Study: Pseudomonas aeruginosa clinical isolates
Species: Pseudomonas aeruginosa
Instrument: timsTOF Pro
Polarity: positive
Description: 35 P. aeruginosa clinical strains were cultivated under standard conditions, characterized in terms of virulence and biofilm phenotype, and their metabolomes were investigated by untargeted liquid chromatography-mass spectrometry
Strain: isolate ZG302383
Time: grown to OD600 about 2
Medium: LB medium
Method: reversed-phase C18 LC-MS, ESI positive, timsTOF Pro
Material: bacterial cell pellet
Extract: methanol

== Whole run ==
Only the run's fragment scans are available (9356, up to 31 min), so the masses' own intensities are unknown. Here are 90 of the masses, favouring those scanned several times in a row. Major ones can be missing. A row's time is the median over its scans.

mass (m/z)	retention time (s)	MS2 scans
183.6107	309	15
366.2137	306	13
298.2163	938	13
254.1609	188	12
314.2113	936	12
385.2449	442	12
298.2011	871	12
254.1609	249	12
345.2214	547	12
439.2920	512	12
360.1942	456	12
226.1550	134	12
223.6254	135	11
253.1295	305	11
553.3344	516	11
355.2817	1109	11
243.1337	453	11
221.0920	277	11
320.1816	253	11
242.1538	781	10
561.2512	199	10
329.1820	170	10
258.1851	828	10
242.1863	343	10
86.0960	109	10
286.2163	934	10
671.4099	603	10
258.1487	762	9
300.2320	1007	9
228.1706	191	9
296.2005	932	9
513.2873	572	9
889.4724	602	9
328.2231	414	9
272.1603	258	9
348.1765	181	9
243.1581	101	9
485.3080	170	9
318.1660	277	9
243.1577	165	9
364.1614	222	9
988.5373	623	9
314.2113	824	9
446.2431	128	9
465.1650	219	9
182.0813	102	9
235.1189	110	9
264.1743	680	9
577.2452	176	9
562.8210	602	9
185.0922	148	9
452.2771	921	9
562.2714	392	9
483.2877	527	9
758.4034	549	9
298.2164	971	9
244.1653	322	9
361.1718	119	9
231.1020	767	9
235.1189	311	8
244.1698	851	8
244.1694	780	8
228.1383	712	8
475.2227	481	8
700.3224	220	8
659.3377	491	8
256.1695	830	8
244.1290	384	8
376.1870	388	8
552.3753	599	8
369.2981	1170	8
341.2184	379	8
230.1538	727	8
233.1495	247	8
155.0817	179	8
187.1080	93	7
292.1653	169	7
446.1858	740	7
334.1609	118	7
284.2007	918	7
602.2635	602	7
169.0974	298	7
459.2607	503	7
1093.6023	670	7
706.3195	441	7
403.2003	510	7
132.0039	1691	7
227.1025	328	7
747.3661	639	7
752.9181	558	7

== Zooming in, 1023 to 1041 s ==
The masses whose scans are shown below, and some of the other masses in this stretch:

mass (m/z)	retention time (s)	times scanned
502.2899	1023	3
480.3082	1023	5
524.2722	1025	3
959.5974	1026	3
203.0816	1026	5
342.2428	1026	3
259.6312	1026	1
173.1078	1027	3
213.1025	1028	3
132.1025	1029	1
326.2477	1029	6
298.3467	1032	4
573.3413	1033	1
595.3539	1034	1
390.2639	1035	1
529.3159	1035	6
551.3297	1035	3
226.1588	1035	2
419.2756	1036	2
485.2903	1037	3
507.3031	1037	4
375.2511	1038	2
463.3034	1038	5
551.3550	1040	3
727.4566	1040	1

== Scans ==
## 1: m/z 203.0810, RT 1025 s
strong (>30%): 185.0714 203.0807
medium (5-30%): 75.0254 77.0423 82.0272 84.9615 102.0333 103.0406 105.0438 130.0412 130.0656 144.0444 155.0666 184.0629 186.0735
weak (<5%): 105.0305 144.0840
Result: [M+H]+ of C11H10N2O2; best candidate, uncertain: Vasicinone, O=c1c2ccccc2nc2n1CCC2O. (p = 0.63). Likely class: Diazanaphthalenes.
Possible structures for C11H10N2O2 [M+H]+ (probability): 0.63 Vasicinone, O=c1c2ccccc2nc2n1CCC2O; 0.37 other
Peaks: m/z 102.0333 C7H4N+ (loss of C4H7NO2); m/z 130.0412 C9H6O+•; m/z 130.0656 C9H8N+ (loss of C2H3NO2); m/z 144.0444 C9H6NO+ (loss of C2H5NO); m/z 185.0714 C11H9N2O+ (loss of H2O); m/z 203.0807 C11H11N2O2+ precursor

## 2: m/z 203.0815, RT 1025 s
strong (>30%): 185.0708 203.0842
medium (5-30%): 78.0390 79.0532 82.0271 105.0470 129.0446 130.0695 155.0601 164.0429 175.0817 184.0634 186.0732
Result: Mass differences fit H2O to 185.0708. Ranked ion formulas (unconfirmed): C11H11N2O2+ 0.93. If right, neutral C11H10N2O2, [M+H]+. Assuming C11H11N2O2+: assigned ions: 185.0708 C11H9N2O+, 155.0601 C10H7N2+, 129.0446 C8H5N2+. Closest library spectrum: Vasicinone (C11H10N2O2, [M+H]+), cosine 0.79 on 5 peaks; too weak to name it.

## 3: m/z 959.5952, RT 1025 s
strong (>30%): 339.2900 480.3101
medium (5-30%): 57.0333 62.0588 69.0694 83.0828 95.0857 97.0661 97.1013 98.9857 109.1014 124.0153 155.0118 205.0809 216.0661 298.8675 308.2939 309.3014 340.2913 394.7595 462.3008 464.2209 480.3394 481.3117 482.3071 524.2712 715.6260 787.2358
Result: Low-mass fragments fit 109.1014 C8H13+, 97.1013 C7H13+, 95.0857 C7H11+, 69.0694 C5H9+, 57.0333 C3H5O+. No confident formula. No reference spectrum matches.

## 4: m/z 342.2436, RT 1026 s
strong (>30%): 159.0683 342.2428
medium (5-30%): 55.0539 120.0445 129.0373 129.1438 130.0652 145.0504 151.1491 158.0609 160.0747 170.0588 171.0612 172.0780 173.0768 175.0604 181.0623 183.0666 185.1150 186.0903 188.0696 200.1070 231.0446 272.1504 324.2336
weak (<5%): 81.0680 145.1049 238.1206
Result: Ion formula probably C22H32NO2+. This scan alone may not settle the call.

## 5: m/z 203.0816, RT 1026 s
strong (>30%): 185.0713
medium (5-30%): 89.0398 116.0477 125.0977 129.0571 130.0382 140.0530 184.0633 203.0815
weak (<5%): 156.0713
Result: [M+H]+ of C11H10N2O2; best candidate, uncertain: Vasicinone, O=c1c2ccccc2nc2n1CCC2O. (p = 0.61).
Possible structures for C11H10N2O2 [M+H]+ (probability): 0.61 Vasicinone, O=c1c2ccccc2nc2n1CCC2O; 0.39 other
Peaks: m/z 185.0713 C11H9N2O+ (loss of H2O); m/z 203.0815 C11H11N2O2+ precursor

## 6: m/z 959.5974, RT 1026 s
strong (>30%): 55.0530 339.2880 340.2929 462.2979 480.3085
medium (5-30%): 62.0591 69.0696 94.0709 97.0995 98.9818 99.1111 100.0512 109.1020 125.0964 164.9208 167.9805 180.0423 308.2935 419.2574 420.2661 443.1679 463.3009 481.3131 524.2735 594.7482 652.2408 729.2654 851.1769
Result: Low-mass fragments fit 125.0964 C8H13O+, 109.1020 C8H13+, 69.0696 C5H9+. No confident formula. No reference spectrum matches.

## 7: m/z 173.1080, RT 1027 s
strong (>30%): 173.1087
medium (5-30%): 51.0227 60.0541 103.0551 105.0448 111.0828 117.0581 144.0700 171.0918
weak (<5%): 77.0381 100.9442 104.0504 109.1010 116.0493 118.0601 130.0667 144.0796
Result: Ion formula probably C11H13N2+. This scan alone may not settle the call. (p = 0.53).
Peaks: m/z 51.0227 C4H3+ (loss of C7H10N2); m/z 77.0381 C6H5+ (loss of C5H8N2); m/z 103.0551 C8H7+ (loss of C3H6N2); m/z 104.0504 C7H6N+ (loss of C4H7N); m/z 105.0448 C6H5N2+ (loss of C5H8); m/z 116.0493 C8H6N+ (loss of C3H7N); m/z 117.0581 C8H7N+•; m/z 173.1087 C11H13N2+ precursor

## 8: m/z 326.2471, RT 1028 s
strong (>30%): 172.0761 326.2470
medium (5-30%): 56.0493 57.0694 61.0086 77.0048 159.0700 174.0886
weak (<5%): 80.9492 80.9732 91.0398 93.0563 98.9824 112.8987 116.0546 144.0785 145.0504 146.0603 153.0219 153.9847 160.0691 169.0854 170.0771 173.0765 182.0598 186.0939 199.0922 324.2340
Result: C22H32NO+; most likely C22H31NO as [M+H]+. No structure assigned. This scan alone may not settle the call. (p = 0.80).
Possible structures for C22H31NO [M+H]+ (probability): 0.06 2-[(Z)-dodec-7-enyl]-1-methylquinolin-4-one, CCCCC=CCCCCCCc1cc(=O)c2ccccc2n1C; 0.04 2-[(Z)-dodec-5-enyl]-1-methylquinolin-4-one, CCCCCCC=CCCCCc1cc(=O)c2ccccc2n1C; 0.90 other
Peaks: m/z 56.0493 C3H6N+; m/z 57.0694 C4H9+; m/z 172.0761 C11H10NO+ (loss of C11H22); m/z 326.2470 C22H32NO+ precursor

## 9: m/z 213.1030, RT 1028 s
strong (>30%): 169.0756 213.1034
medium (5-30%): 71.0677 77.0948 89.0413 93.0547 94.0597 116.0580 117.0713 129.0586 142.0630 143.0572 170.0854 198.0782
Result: C13H13N2O+; most likely C13H12N2O as [M+H]+. No structure assigned. (p = 0.86).
Possible structures for C13H12N2O [M+H]+ (probability): 0.29 Harmine, COc1ccc2c(c1)[nH]c1c(C)nccc12; 0.11 6-Methoxyharman, COc1ccc2[nH]c3c(C)nccc3c2c1; 0.06 7-methoxy-1-methyl-5H-pyrido[4,3-b]indole, COc1ccc2c(c1)[nH]c1ccnc(C)c12; 0.54 other
Peaks: m/z 169.0756 C11H9N2+ (loss of C2H4O); m/z 198.0782 C12H10N2O+•; m/z 213.1034 C13H13N2O+ precursor

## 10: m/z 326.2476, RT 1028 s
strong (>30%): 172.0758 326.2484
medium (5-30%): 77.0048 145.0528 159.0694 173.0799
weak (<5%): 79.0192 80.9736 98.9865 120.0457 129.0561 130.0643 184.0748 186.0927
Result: C22H32NO+; most likely C22H31NO as [M+H]+. No structure assigned. This scan alone may not settle the call. (p = 0.80).
Possible structures for C22H31NO [M+H]+ (probability): 0.06 2-[(Z)-dodec-7-enyl]-1-methylquinolin-4-one, CCCCC=CCCCCCCc1cc(=O)c2ccccc2n1C; 0.04 2-[(Z)-dodec-5-enyl]-1-methylquinolin-4-one, CCCCCCC=CCCCCc1cc(=O)c2ccccc2n1C; 0.90 other
Peaks: m/z 172.0758 C11H10NO+ (loss of C11H22); m/z 326.2484 C22H32NO+ precursor

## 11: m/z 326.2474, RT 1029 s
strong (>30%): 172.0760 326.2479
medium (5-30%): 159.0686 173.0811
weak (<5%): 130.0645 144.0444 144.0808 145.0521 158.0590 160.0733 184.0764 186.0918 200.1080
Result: C22H32NO+; most likely C22H31NO as [M+H]+. No structure assigned. (p = 0.95).
Peaks: m/z 159.0686 C10H9NO+•; m/z 172.0760 C11H10NO+ (loss of C11H22); m/z 326.2479 C22H32NO+ precursor

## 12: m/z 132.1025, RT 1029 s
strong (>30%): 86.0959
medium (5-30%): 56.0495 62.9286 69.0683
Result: Tentatively Isoleucine, CCC(C)C(N)C(=O)O or a related isomer (C6H13NO2, [M+H]+). (p = 0.56).
Peaks: m/z 56.0495 C3H6N+ (loss of C3H8O2); m/z 86.0959 C5H12N+ (loss of CH2O2)

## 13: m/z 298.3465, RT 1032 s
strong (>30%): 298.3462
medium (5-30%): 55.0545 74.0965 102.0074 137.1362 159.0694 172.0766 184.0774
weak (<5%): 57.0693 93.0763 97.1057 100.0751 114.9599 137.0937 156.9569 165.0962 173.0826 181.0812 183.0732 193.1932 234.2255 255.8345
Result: The ion is C20H44N+.

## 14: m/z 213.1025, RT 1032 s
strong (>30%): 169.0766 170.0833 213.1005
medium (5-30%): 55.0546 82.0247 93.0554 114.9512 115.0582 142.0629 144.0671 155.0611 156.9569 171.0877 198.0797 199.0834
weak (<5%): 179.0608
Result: Low-mass fragments fit 155.0611 C10H7N2+, 93.0554 C3H9O3+, 55.0546 C4H7+. No confident formula. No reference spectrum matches.

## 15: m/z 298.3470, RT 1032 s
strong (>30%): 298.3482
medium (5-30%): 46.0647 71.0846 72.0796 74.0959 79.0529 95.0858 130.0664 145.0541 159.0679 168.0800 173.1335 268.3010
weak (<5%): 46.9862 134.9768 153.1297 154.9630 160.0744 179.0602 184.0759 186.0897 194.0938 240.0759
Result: Low-mass fragments fit 95.0858 C7H11+, 74.0959 C4H12N+, 46.0647 C2H8N+. No confident formula. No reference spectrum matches.

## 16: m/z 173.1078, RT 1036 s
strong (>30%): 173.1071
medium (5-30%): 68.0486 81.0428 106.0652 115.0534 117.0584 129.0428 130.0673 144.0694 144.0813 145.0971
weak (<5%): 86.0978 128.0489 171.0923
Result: Ion formula probably C11H13N2+. (p = 0.51).
Peaks: m/z 68.0486 C4H6N+ (loss of C7H7N); m/z 106.0652 C7H8N+ (loss of C4H5N); m/z 117.0584 C8H7N+•; m/z 128.0489 C9H6N+ (loss of C2H7N); m/z 144.0694 C9H8N2+•; m/z 144.0813 C10H10N+ (loss of CH3N); m/z 173.1071 C11H13N2+ precursor

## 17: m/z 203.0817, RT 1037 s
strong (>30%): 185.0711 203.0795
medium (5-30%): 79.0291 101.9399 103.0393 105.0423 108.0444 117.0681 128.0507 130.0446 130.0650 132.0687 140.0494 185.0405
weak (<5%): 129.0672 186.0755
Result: [M+H]+ of C11H10N2O2; best candidate, uncertain: Vasicinone, O=c1c2ccccc2nc2n1CCC2O. (p = 0.63).
Possible structures for C11H10N2O2 [M+H]+ (probability): 0.63 Vasicinone, O=c1c2ccccc2nc2n1CCC2O; 0.37 other
Peaks: m/z 79.0291 C4H3N2+ (loss of C7H8O2); m/z 108.0444 C6H6NO+ (loss of C5H5NO); m/z 130.0650 C9H8N+ (loss of C2H3NO2); m/z 140.0494 C10H6N+ (loss of CH5NO2); m/z 185.0711 C11H9N2O+ (loss of H2O); m/z 203.0795 C11H11N2O2+ precursor

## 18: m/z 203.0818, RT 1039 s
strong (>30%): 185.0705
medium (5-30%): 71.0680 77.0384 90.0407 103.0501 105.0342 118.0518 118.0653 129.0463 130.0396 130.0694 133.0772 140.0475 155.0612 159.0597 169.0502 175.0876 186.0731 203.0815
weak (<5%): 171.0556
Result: C11H11N2O2+; most likely C11H10N2O2 as [M+H]+. No structure assigned. (p = 0.87).
Possible structures for C11H10N2O2 [M+H]+ (probability): 0.29 Vasicinone, O=c1c2ccccc2nc2n1CCC2O; 0.71 other
Peaks: m/z 77.0384 C6H5+ (loss of C5H6N2O2); m/z 103.0501 C3H7N2O2+ (loss of C8H4); m/z 105.0342 C7H5O+ (loss of C4H6N2O); m/z 118.0653 C8H8N+ (loss of C3H3NO2); m/z 133.0772 C8H9N2+ (loss of C3H2O2); m/z 155.0612 C10H7N2+ (loss of CH4O2); m/z 175.0876 C10H11N2O+ (loss of CO); m/z 185.0705 C11H9N2O+ (loss of H2O); m/z 203.0815 C11H11N2O2+ precursor

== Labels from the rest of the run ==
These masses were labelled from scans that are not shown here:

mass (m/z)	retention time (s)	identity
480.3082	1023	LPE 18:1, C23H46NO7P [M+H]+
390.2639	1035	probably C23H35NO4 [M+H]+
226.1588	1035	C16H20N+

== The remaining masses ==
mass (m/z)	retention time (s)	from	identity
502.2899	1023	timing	probably [M+Na]+ of the molecule that gives 480.3082 (LPE 18:1)
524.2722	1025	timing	probably [M+2Na-H]+ of the molecule that gives 480.3082 (LPE 18:1)
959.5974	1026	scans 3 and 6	unknown
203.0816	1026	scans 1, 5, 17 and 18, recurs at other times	tentatively Vasicinone, C11H10N2O2 [M+H]+ (perhaps background, or a peak's tail)
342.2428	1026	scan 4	tentatively C22H32NO2+
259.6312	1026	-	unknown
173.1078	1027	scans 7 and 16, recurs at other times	tentatively C11H13N2+ (perhaps background, or a peak's tail)
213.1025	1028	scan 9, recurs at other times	probably C13H12N2O [M+H]+ (perhaps background, or a peak's tail)
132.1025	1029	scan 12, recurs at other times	tentatively Isoleucine or an isomer, C6H13NO2 [M+H]+ (perhaps background, or a peak's tail)
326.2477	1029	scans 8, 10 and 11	probably C22H31NO [M+H]+
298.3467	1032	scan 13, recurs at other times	probably C20H44N+ (perhaps background, or a peak's tail)
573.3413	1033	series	probably an ethoxylated polymer, one of a series with steps of C2H4O
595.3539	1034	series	probably an ethoxylated polymer, one of a series with steps of C2H4O
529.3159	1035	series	probably an ethoxylated polymer, one of a series with steps of C2H4O
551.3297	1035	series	probably an ethoxylated polymer, one of a series with steps of C2H4O
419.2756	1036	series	probably an ethoxylated polymer, one of a series with steps of C2H4O
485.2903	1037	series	probably an ethoxylated polymer, one of a series with steps of C2H4O
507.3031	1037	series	probably an ethoxylated polymer, one of a series with steps of C2H4O
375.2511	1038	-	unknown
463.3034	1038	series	probably an ethoxylated polymer, one of a series with steps of C2H4O
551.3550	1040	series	probably an ethoxylated polymer, one of a series with steps of C2H4O
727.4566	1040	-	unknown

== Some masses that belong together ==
- At 1023 s, 3 masses probably come from one molecule, LPE 18:1 (C23H46NO7P): 480.3082 [M+H]+, 502.2899 [M+Na]+ and 524.2722 [M+2Na-H]+.